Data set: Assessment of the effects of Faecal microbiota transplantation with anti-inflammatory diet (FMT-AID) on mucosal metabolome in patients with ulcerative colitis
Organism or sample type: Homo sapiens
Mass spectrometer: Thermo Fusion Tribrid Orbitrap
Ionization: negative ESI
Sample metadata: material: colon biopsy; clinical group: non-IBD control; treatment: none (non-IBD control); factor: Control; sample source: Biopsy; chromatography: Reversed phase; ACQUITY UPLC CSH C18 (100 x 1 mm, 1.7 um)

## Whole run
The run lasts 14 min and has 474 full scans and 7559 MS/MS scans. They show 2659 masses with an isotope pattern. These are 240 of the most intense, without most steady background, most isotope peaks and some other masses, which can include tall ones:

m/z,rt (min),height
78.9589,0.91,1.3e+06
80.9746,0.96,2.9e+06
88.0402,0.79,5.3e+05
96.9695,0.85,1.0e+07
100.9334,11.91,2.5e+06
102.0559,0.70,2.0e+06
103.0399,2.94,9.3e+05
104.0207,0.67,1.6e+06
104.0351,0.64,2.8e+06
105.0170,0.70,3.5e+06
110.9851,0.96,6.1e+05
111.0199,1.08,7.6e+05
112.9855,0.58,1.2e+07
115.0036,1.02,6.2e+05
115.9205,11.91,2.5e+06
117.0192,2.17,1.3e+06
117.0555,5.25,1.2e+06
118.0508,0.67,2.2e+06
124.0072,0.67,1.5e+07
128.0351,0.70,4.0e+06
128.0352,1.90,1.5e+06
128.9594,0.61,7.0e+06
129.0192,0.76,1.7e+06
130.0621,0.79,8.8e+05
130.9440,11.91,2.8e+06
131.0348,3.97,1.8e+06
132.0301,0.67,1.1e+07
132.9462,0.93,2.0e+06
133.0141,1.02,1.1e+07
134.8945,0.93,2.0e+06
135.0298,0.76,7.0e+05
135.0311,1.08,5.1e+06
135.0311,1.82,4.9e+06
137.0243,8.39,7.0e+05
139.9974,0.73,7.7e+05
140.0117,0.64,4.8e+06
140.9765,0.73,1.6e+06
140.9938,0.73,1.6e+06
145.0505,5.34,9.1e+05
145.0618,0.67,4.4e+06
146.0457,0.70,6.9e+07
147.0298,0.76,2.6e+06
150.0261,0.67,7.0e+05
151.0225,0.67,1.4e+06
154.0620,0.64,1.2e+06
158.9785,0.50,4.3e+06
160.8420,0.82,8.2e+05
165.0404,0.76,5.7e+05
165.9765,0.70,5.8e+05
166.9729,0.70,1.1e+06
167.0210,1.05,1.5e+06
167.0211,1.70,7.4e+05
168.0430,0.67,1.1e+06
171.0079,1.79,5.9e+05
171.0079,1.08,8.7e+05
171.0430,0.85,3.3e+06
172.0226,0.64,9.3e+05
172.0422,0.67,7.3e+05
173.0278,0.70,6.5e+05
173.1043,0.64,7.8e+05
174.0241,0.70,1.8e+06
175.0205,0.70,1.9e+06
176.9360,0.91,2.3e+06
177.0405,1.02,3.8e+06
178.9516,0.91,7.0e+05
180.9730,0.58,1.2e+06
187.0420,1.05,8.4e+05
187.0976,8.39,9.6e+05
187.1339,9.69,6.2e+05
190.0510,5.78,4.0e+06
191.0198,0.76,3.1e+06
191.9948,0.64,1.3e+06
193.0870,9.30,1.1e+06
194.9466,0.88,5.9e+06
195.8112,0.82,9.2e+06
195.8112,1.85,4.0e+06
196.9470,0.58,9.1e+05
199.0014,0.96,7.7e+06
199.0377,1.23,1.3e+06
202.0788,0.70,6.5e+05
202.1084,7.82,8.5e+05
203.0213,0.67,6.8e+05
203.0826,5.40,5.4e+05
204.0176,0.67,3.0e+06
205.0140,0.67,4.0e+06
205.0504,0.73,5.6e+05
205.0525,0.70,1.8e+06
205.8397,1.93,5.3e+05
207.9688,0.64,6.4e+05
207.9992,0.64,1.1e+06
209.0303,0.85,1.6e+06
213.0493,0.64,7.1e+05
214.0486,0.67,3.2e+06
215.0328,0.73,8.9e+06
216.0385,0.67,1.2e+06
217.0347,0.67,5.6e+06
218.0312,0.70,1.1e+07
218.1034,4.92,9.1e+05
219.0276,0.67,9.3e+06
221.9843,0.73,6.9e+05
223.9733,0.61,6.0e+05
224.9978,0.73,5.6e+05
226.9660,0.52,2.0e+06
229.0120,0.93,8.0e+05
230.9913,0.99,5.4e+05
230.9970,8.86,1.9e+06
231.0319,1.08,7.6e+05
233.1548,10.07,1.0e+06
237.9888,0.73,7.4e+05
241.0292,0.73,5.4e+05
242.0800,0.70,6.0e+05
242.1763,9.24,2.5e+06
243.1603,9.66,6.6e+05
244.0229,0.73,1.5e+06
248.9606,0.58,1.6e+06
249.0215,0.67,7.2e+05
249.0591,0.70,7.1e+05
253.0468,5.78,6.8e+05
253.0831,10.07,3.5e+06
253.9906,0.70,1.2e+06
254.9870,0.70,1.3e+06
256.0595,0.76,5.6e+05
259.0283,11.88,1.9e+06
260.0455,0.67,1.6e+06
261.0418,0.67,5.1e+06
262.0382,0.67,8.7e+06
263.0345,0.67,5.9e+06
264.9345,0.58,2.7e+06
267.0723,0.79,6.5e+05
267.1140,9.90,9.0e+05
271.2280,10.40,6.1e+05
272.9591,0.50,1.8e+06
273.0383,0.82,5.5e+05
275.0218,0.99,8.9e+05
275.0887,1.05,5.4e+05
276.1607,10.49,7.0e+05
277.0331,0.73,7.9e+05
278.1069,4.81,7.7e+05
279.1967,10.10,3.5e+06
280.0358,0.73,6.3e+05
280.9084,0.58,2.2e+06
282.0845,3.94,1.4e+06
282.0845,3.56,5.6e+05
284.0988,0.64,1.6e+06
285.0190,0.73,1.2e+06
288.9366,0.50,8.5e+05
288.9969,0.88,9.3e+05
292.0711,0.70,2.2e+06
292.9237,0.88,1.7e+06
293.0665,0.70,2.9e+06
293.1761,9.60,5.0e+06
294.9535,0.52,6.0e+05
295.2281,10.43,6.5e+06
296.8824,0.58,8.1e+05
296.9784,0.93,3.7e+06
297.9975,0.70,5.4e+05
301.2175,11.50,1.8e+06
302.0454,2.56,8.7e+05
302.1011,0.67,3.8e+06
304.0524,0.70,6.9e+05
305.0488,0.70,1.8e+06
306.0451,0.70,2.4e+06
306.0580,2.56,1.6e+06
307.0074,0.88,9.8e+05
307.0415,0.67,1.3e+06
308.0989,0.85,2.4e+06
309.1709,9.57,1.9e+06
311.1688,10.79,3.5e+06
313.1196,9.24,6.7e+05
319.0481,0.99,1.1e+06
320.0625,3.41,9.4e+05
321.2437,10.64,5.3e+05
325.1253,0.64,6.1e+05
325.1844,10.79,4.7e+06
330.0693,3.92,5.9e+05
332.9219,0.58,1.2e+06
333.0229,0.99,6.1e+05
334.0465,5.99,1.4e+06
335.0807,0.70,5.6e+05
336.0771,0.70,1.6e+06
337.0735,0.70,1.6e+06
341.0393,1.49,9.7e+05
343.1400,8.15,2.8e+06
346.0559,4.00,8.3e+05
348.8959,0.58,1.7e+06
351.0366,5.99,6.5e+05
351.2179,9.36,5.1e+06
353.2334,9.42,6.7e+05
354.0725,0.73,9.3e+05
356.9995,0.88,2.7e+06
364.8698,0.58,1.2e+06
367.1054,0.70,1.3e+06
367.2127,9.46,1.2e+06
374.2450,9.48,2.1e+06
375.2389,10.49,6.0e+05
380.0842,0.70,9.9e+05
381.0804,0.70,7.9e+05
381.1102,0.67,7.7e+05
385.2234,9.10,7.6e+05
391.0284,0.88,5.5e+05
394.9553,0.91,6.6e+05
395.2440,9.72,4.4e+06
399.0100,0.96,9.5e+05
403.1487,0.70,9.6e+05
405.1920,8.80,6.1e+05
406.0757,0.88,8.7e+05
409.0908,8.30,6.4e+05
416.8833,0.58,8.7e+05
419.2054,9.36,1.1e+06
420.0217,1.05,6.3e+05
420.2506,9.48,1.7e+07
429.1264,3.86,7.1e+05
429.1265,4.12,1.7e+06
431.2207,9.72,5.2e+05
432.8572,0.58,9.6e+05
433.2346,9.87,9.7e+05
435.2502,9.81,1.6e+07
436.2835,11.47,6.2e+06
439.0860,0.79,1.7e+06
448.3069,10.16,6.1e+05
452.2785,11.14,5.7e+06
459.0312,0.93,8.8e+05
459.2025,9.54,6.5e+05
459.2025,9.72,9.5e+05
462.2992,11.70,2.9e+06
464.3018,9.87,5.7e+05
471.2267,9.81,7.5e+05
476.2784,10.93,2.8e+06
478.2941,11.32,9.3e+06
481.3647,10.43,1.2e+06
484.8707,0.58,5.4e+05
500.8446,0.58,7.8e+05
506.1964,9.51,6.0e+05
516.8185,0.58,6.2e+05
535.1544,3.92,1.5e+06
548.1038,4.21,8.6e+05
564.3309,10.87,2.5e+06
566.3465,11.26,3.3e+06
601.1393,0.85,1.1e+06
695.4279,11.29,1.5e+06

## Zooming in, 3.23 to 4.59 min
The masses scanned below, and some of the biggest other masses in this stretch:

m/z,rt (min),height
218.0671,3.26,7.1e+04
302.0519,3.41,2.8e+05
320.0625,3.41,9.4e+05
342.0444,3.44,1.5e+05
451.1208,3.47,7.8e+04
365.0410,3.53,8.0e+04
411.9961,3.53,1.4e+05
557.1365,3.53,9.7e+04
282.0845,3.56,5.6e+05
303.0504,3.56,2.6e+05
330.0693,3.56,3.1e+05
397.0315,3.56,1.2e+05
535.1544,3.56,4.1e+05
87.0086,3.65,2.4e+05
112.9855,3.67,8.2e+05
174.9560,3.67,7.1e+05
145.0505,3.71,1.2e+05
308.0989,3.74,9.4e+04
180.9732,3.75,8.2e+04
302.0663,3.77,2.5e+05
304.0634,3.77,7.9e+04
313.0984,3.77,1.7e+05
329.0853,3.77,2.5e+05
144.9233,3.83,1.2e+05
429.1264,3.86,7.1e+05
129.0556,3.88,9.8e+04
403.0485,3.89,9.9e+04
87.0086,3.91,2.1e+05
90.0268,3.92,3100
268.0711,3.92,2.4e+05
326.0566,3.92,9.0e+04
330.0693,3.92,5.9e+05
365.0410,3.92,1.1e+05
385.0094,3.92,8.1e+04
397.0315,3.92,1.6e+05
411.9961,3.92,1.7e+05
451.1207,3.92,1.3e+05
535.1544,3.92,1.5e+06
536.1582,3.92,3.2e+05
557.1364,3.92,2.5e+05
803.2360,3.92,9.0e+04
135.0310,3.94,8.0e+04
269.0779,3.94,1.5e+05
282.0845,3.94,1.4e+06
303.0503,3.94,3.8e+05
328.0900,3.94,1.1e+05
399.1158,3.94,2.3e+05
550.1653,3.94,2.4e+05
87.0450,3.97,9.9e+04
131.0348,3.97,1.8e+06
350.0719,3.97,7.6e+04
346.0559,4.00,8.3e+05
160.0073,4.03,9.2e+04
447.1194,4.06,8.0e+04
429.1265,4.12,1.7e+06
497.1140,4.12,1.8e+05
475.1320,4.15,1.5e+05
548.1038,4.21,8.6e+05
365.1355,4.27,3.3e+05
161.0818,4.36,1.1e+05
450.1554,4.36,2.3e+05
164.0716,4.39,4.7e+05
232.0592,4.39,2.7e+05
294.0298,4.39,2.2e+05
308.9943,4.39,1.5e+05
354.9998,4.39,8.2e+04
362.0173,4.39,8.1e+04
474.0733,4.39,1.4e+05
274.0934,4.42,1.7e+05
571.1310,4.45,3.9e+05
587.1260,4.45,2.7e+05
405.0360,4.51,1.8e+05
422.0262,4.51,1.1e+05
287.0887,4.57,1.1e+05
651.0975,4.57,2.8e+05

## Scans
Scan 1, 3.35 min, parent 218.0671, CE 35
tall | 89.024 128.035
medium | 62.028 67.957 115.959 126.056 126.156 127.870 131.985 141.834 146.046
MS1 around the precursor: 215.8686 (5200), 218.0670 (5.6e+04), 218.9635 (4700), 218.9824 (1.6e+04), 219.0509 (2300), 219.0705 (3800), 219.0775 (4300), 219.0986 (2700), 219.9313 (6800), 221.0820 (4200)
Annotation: Ion formula C8H12NO6-; adduct and structure open. Class: Carboxylic acids and derivatives.
Annotated peaks: 146.046: C5H8NO4-; 128.035: C5H6NO3-; 126.056: C6H8NO2-; 89.024: C3H5O3-
Ranked candidates for C8H13NO6 [M-H]-: N-lactoylglutamic acid, CC(O)C(=O)NC(CCC(=O)O)C(=O)O, p=0.14; 4-amino-5-(2-hydroxyprop-1-enylperoxy)-5-oxopentanoic acid, CC(O)=COOC(=O)C(N)CCC(=O)O, p=0.06; other, p=0.80

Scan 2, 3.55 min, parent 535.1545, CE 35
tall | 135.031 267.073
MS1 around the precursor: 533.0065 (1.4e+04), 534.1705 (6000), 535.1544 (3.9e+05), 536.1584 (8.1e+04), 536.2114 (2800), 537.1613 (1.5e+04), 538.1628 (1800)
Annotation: Ion formula C20H23N8O10-; adduct and structure open. Class: Purine nucleosides.
Annotated peaks: 135.031: C5H3N4O-

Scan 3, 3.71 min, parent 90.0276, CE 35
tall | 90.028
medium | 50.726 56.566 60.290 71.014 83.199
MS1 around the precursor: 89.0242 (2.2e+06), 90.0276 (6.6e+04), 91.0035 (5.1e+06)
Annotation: Best ion formula, uncertain: C3H5O3-. The selected precursor is its M+1 isotope peak.

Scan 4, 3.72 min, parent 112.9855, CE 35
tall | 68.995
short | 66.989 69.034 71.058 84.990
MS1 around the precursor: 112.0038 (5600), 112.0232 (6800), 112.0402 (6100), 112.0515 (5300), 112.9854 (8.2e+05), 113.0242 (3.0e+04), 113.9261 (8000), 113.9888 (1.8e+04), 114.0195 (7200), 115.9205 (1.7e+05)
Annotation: [M-H]- of C2HF3O2, probably Trifluoroacetic acid, O=C(O)C(F)(F)F. Class: Carboxylic acids and derivatives.
Annotated peaks: 84.990: CF3O-; 68.995: CF3-
Ranked candidates for C2HF3O2 [M-H]-: Trifluoroacetic acid, O=C(O)C(F)(F)F, p=0.81; other, p=0.19

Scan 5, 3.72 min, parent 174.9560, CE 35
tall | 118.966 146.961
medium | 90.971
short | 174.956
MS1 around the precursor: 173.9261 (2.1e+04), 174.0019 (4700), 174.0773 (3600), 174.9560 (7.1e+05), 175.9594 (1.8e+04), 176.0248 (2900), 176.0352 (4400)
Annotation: Probably not a sample metabolite as such: calcium adduct ion, CaC3H3O6-.

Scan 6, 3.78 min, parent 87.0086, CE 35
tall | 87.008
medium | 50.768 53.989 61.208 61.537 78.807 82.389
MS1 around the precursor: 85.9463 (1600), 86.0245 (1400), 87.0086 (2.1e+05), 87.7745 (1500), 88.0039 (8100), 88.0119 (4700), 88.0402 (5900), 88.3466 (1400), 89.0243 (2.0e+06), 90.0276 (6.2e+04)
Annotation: Ion formula C3H3O3-; adduct and structure open. May be an in-source fragment. Some main peaks are unassigned, so the spectrum may be mixed.

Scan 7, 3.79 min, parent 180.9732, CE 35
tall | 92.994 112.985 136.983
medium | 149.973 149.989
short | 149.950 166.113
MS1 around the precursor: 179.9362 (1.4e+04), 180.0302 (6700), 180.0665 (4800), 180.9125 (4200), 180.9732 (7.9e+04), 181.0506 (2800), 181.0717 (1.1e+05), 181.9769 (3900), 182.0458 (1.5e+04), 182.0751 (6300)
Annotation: [M-H+HCOONa]- of C2HF3O2, probably Trifluoroacetic acid, O=C(O)C(F)(F)F. Another ion of the same compound would help confirm this. The spectrum may be mixed.
Annotated peaks: 136.983: C2HF3NaO2-; 112.985: C2F3O2-

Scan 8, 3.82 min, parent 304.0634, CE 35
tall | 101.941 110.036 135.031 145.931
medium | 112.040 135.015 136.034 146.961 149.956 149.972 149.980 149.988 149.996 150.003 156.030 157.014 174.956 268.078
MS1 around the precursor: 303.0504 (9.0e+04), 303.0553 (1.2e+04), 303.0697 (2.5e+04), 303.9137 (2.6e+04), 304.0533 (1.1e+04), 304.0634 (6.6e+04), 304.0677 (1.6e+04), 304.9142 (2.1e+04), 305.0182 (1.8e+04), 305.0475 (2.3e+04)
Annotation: Formula: undetermined. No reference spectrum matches.

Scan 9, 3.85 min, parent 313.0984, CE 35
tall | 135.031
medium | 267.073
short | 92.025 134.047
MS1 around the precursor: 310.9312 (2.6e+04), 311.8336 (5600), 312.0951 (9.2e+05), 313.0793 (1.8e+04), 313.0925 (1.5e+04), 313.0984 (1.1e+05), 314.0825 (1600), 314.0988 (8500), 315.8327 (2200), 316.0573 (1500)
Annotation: C11H14N5O6-; most likely C11H15N5O6 as [M-H]-. No structure assigned. The selected precursor is its M+1 isotope peak.

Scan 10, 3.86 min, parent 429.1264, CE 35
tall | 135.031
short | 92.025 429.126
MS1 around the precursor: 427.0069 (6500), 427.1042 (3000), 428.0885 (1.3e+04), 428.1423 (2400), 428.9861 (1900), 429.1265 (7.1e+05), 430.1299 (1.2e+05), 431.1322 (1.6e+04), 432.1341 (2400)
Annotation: [M-H]- of C16H22N4O10; a weak lead is O=c1[nH]cnc2c1ncn2C1OC(CO)C(OC2OC(CO)C(O)C(O)C2O)C1O or something close to it. Class: Purine nucleosides.
Annotated peaks: 429.126: C16H21N4O10- (precursor); 135.031: C5H3N4O-; 92.025: C4H2N3-
Ranked candidates for C16H22N4O10 [M-H]-: O=c1[nH]cnc2c1ncn2C1OC(CO)C(OC2OC(CO)C(O)C(O)C2O)C1O, p=0.14; other, p=0.86

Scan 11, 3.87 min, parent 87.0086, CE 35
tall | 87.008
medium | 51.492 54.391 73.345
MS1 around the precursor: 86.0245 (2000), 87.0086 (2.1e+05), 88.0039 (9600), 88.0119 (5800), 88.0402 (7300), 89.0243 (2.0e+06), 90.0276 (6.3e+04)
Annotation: Ion formula C3H3O3-; adduct and structure open. May be an in-source fragment.

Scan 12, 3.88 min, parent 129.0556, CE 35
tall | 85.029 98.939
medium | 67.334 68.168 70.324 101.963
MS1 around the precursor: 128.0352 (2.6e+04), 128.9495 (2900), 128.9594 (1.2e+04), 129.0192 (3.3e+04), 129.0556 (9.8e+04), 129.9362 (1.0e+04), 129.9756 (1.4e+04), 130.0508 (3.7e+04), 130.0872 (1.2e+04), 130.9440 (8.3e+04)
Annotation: Best ion formula, uncertain: C6H9O3-. Some main peaks are unassigned, so the spectrum may be mixed.

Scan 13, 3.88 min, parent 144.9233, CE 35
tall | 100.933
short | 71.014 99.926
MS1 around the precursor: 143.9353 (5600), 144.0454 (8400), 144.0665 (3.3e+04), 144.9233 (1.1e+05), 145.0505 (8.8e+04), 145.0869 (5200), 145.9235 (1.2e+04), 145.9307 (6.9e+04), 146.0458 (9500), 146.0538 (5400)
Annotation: Likely inorganic or metal-containing ion.

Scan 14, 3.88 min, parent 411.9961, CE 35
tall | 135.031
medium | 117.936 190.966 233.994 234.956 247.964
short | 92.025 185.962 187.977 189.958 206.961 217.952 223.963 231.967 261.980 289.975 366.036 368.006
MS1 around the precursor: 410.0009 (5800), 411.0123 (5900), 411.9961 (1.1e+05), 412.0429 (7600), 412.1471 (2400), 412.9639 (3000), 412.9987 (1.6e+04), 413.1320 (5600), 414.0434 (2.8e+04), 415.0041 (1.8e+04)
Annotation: Precursor loses CO2 to 368.006. Formula: undetermined. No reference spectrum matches.

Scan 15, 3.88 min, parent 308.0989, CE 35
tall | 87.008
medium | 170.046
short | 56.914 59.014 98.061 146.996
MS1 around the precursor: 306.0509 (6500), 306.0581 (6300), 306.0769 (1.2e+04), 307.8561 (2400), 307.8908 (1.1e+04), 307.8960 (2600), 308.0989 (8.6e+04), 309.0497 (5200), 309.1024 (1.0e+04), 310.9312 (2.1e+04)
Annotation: Tentatively N-acetylneuraminate, CC(=O)NC1C(O)CC(O)(C(=O)O)OC1C(O)C(O)CO (C11H19NO9, [M-H]-). Class: Organooxygen compounds.
Annotated peaks: 170.046: C7H8NO4-; 98.061: C5H8NO-; 87.008: C3H3O3-
Ranked candidates for C11H19NO9 [M-H]-: N-acetylneuraminate, CC(=O)NC1C(O)CC(O)(C(=O)O)OC1C(O)C(O)CO, p=0.53; Aceneuramic acid, CC(=O)NC(C(O)CC(=O)C(=O)O)C(O)C(O)C(O)CO, p=0.08; other, p=0.39

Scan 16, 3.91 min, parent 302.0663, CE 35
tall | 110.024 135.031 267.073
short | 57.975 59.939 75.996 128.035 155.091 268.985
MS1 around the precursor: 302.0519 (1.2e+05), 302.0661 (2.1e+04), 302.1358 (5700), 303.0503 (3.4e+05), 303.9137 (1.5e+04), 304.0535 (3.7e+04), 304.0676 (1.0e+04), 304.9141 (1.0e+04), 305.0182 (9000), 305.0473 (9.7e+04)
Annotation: Formula: undetermined. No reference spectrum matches. The spectrum may be mixed.

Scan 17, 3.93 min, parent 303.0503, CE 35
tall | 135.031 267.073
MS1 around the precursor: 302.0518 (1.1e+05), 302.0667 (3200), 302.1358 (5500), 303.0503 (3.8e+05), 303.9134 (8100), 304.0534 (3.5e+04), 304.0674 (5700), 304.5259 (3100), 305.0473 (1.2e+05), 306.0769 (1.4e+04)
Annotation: [M+Cl]- of C10H12N4O5, probably Inosine, O=c1nc[nH]c2c1ncn2C1OC(CO)C(O)C1O.
Annotated peaks: 267.073: C10H11N4O5-; 135.031: C5H3N4O- (*n1cnc2c(=O)nc[nH]c21)
Ranked candidates for C10H12N4O5 [M+Cl]-: Inosine, O=c1nc[nH]c2c1ncn2C1OC(CO)C(O)C1O, p=0.78; other, p=0.22

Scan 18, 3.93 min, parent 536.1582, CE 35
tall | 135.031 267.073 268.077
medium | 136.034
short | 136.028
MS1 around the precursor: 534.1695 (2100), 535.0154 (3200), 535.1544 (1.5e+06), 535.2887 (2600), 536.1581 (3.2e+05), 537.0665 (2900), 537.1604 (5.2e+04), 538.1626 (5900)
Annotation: Ion formula C20H23N8O10-; adduct and structure open. The selected precursor is its M+1 isotope peak.

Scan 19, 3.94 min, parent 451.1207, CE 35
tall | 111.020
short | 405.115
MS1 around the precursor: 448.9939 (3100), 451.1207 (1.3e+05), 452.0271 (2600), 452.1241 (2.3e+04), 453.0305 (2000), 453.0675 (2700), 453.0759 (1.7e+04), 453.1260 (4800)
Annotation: Ion formula C16H23N2O13-; adduct and structure open. Class: Pyrimidine nucleosides.
Annotated peaks: 405.115: C15H21N2O11-; 111.020: C4H3N2O2-

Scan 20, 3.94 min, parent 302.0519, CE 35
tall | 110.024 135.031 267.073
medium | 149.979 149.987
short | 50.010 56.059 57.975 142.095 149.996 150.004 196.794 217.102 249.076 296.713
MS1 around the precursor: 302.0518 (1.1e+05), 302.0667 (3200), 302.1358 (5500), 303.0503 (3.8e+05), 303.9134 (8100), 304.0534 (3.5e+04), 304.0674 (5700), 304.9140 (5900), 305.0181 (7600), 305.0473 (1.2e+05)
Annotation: Ion formula C11H12NO9-; adduct and structure open. A better scan would help confirm this.

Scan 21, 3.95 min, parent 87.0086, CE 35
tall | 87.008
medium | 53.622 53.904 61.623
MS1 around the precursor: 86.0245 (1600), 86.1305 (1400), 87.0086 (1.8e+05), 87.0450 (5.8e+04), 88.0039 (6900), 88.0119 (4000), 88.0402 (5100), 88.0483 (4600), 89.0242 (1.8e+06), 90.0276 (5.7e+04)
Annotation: Best ion formula, uncertain: C3H3O3-. May be an in-source fragment. Some main peaks are unassigned, so the spectrum may be mixed.

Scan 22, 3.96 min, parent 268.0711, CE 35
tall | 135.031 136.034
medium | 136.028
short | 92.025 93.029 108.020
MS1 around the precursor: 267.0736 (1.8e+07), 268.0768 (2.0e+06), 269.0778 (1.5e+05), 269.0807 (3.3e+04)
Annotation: Formula: undetermined. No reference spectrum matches. The spectrum may be mixed.

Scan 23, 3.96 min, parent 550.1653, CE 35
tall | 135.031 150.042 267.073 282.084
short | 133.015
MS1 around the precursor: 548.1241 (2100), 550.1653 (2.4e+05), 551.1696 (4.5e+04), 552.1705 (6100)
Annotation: Formula: undetermined. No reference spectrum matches.

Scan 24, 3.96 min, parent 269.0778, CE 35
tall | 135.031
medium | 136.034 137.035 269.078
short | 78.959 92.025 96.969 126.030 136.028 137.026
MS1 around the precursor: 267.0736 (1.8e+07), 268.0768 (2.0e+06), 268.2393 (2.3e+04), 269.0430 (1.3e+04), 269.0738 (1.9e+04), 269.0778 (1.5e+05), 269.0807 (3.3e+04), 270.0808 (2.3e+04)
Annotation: Formula: undetermined. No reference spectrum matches.

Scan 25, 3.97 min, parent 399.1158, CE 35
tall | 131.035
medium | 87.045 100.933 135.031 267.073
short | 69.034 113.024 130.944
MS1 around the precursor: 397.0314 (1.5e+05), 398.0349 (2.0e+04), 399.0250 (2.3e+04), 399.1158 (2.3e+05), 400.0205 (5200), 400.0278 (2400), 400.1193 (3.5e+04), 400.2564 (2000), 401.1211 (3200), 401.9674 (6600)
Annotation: Formula only (level 4): C15H20N4O9, [M-H]-.
Annotated peaks: 267.073: C10H11N4O5-; 135.031: C5H3N4O-; 131.035: C5H7O4-; 113.024: C5H5O3-; 87.045: C4H7O2-; 69.034: C4H5O-

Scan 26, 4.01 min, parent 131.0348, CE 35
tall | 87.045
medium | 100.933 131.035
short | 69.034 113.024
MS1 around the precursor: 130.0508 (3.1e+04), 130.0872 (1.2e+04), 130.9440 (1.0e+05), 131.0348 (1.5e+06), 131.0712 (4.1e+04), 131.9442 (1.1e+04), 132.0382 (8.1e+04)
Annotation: Ion formula C5H7O4-; adduct and structure open. Class: Fatty Acyls.
Annotated peaks: 131.035: C5H7O4- (precursor); 113.024: C5H5O3-; 87.045: C4H7O2-; 69.034: C4H5O-

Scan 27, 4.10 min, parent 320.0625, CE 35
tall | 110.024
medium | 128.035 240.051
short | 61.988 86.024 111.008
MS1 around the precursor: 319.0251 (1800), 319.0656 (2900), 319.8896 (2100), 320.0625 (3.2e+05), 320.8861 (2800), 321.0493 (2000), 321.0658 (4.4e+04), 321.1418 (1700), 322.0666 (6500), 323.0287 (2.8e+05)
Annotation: C11H14NO10-; most likely C11H15NO10 as [M-H]-. No structure assigned. Class: Carboxylic acids and derivatives.
Annotated peaks: 240.051: C10H10NO6-; 128.035: C5H6NO3-; 111.008: C5H3O3-; 110.024: C5H4NO2-; 86.024: C3H4NO2-
Ranked candidates for C11H15NO10 [M-H]-: O=C(O)CCC(NC(=O)CC(O)(CC(=O)O)C(=O)O)C(=O)O, p=0.47; O=C(O)CCC(NC(=O)C(O)(CC(=O)O)CC(=O)O)C(=O)O, p=0.30; other, p=0.23

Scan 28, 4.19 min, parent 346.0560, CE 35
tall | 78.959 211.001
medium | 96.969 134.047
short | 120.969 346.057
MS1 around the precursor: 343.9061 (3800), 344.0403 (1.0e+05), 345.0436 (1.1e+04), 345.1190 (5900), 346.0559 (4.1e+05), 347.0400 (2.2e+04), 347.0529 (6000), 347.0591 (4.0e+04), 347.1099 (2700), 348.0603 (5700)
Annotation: C10H14N5O7P, seen as [M-H]-. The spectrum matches 3'-AMP, Nc1ncnc2c1ncn2C1OC(CO)C(OP(=O)(O)O)C1O (MSI level 2). Belongs to Nucleosides, nucleotides, and analogues > Ribonucleoside 3'-phosphates.
Annotated peaks: 346.057: C10H13N5O7P- (precursor); 211.001: C5H8O7P- (*C1OC(CO)C(OP(=O)(O)O)C1O); 134.047: C5H4N5- deprotonated adenine; 120.969: C2H2O4P-; 96.969: H2O4P- dihydrogen phosphate; 78.959: O3P- metaphosphate

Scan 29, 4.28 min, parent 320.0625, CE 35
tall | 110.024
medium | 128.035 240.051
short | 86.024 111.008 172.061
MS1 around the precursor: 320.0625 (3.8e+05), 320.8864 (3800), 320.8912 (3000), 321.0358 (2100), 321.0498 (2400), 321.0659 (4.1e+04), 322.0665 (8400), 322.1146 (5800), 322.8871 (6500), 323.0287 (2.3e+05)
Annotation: C11H14NO10-; most likely C11H15NO10 as [M-H]-. No structure assigned. Class: Carboxylic acids and derivatives.
Annotated peaks: 240.051: C10H10NO6-; 128.035: C5H6NO3-; 111.008: C5H3O3-; 110.024: C5H4NO2-; 86.024: C3H4NO2-
Ranked candidates for C11H15NO10 [M-H]-: O=C(O)CCC(NC(=O)CC(O)(CC(=O)O)C(=O)O)C(=O)O, p=0.47; O=C(O)CCC(NC(=O)C(O)(CC(=O)O)CC(=O)O)C(=O)O, p=0.30; other, p=0.23

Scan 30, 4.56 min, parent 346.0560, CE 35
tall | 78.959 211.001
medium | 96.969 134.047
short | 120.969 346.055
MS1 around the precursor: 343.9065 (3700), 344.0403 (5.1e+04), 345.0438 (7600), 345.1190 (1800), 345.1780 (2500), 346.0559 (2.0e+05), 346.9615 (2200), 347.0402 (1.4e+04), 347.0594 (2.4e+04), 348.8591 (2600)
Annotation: 3'-AMP, C10H14N5O7P, [M-H]-, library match (level 2). SMILES Nc1ncnc2c1ncn2C1OC(CO)C(OP(=O)(O)O)C1O. Compound class: Nucleosides, nucleotides, and analogues > Ribonucleoside 3'-phosphates.
Annotated peaks: 346.055: C10H13N5O7P- (precursor); 211.001: C5H8O7P- (*C1OC(CO)C(OP(=O)(O)O)C1O); 134.047: C5H4N5- deprotonated adenine; 120.969: C2H2O4P-; 96.969: H2O4P- dihydrogen phosphate; 78.959: O3P- metaphosphate

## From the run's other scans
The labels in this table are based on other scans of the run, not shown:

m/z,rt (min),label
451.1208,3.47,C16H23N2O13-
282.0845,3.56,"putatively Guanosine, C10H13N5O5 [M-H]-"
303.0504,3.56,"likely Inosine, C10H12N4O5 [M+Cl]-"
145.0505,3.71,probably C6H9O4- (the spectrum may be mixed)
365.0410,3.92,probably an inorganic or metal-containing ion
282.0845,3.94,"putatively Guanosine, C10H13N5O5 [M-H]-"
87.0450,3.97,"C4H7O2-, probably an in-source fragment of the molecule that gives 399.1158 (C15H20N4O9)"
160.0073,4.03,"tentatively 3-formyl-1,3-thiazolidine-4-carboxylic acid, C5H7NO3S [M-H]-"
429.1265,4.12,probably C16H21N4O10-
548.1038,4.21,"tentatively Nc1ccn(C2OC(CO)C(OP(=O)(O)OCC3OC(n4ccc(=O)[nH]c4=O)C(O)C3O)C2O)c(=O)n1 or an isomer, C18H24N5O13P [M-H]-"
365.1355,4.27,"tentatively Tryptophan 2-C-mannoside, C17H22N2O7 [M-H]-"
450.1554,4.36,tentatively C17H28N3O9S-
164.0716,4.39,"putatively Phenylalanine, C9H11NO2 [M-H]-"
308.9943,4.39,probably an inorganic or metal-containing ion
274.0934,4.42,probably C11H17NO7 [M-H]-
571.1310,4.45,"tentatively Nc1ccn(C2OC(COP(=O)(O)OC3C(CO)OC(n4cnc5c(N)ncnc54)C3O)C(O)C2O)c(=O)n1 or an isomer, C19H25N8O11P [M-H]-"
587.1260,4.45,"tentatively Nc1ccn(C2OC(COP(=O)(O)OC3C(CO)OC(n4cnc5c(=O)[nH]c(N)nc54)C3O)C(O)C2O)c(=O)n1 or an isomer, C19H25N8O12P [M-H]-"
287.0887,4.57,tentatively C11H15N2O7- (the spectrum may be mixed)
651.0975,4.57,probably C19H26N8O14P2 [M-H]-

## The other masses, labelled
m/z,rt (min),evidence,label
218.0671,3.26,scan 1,C8H12NO6-
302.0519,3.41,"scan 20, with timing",probably [M-H-H2O]- of the molecule that gives 320.0625 (C11H15NO10)
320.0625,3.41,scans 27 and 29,probably C11H15NO10 [M-H]-
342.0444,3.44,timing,probably [M+Na-2H]- of the molecule that gives 320.0625 (C11H15NO10)
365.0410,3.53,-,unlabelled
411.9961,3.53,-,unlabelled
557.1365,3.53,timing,probably [2M+Na-2H]- of the molecule that gives 303.0504 (likely Inosine)
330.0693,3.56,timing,probably [M+NO3]- of the molecule that gives 303.0504 (likely Inosine)
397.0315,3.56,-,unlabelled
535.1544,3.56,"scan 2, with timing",probably [2M-H]- of the molecule that gives 303.0504 (likely Inosine)
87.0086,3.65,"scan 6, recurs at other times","probably C3H3O3- (the spectrum may be mixed) (perhaps background, or a peak's tail)"
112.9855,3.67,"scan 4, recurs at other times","likely Trifluoroacetic acid, C2HF3O2 [M-H]-, usually a lab contaminant (perhaps background, or a peak's tail)"
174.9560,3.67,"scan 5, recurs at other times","probably a calcium adduct ion (perhaps background, or a peak's tail)"
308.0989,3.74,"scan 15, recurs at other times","tentatively N-acetylneuraminate, C11H19NO9 [M-H]- (perhaps background, or a peak's tail)"
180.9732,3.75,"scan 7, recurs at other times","likely Trifluoroacetic acid, C2HF3O2 [M-H+HCOONa]- (the spectrum may be mixed), usually a lab contaminant (perhaps background, or a peak's tail)"
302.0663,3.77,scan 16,unlabelled
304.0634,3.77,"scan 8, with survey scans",probably an isotope peak of 302.0663
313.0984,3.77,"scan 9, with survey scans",probably an isotope peak of 312.0952
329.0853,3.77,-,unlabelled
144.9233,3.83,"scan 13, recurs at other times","probably an inorganic or metal-containing ion (perhaps background, or a peak's tail)"
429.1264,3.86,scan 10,"tentatively O=c1[nH]cnc2c1ncn2C1OC(CO)C(OC2OC(CO)C(O)C(O)C2O)C1O or an isomer, C16H22N4O10 [M-H]-"
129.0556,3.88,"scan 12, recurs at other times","tentatively C6H9O3- (the spectrum may be mixed) (perhaps background, or a peak's tail)"
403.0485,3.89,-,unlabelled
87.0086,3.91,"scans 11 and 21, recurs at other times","probably C3H3O3- (perhaps background, or a peak's tail)"
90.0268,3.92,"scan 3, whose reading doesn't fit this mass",unlabelled
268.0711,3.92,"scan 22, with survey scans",probably an isotope peak of 267.0737
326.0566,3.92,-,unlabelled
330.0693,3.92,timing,probably [M+NO3]- of the molecule that gives 303.0503 (likely Inosine)
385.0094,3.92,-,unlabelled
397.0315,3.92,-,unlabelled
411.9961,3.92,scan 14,unlabelled
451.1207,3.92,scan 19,C16H23N2O13-
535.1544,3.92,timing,probably [2M-H]- of the molecule that gives 303.0503 (likely Inosine)
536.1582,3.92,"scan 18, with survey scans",probably an isotope peak of 535.1544
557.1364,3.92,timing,probably [2M+Na-2H]- of the molecule that gives 303.0503 (likely Inosine)
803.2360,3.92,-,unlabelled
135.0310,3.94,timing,probably an in-source fragment of the molecule that gives 303.0503 (likely Inosine)
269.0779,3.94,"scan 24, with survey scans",probably an isotope peak of 267.0737
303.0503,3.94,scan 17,"likely Inosine, C10H12N4O5 [M+Cl]-"
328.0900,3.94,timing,probably [M+HCOO]- of the molecule that gives 282.0845 (putatively Guanosine)
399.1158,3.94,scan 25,probably C15H20N4O9 [M-H]-
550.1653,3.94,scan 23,unlabelled
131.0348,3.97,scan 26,C5H7O4-
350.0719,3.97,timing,probably [M-H+HCOONa]- of the molecule that gives 282.0845 (putatively Guanosine)
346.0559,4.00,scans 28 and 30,"putatively 3'-AMP, C10H14N5O7P [M-H]-"
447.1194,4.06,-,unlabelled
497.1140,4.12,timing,probably [M-H+HCOONa]- of the molecule that gives 429.1265 (C16H22N4O10)
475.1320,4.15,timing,probably [M+HCOO]- of the molecule that gives 429.1265 (C16H22N4O10)
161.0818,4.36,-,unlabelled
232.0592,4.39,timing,probably [M-H+HCOONa]- of the molecule that gives 164.0716 (putatively Phenylalanine)
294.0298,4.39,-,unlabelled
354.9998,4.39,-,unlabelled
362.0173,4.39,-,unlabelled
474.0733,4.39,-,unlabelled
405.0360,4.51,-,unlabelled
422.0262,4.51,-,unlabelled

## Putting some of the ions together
- At 3.41 min, 3 masses probably come from one molecule, C11H15NO10: 320.0625 [M-H]-, 342.0444 [M+Na-2H]- and 302.0519 [M-H-H2O]-.
- At 3.56 min, 4 masses probably come from one molecule, likely Inosine (C10H12N4O5): 303.0504 [M+Cl]-, 330.0693 [M+NO3]-, 535.1544 [2M-H]- and 557.1365 [2M+Na-2H]-.
- At 3.94 min, 5 masses probably come from one molecule, likely Inosine (C10H12N4O5): 303.0503 [M+Cl]-, 330.0693 [M+NO3]-, 535.1544 [2M-H]-, 557.1364 [2M+Na-2H]- and 135.0310 fragment.
- At 3.94 min, 3 masses probably come from one molecule, putatively Guanosine (C10H13N5O5): 282.0845 [M-H]-, 328.0900 [M+HCOO]- and 350.0719 [M-H+HCOONa]-.
- At 3.94 min, 2 masses probably come from one molecule, C15H20N4O9: 399.1158 [M-H]- and 87.0450 fragment.
- At 4.12 min, 3 masses probably come from one molecule, C16H22N4O10: 429.1265 [M-H]-, 475.1320 [M+HCOO]- and 497.1140 [M-H+HCOONa]-.
- At 4.39 min, 2 masses probably come from one molecule, putatively Phenylalanine (C9H11NO2): 164.0716 [M-H]- and 232.0592 [M-H+HCOONa]-.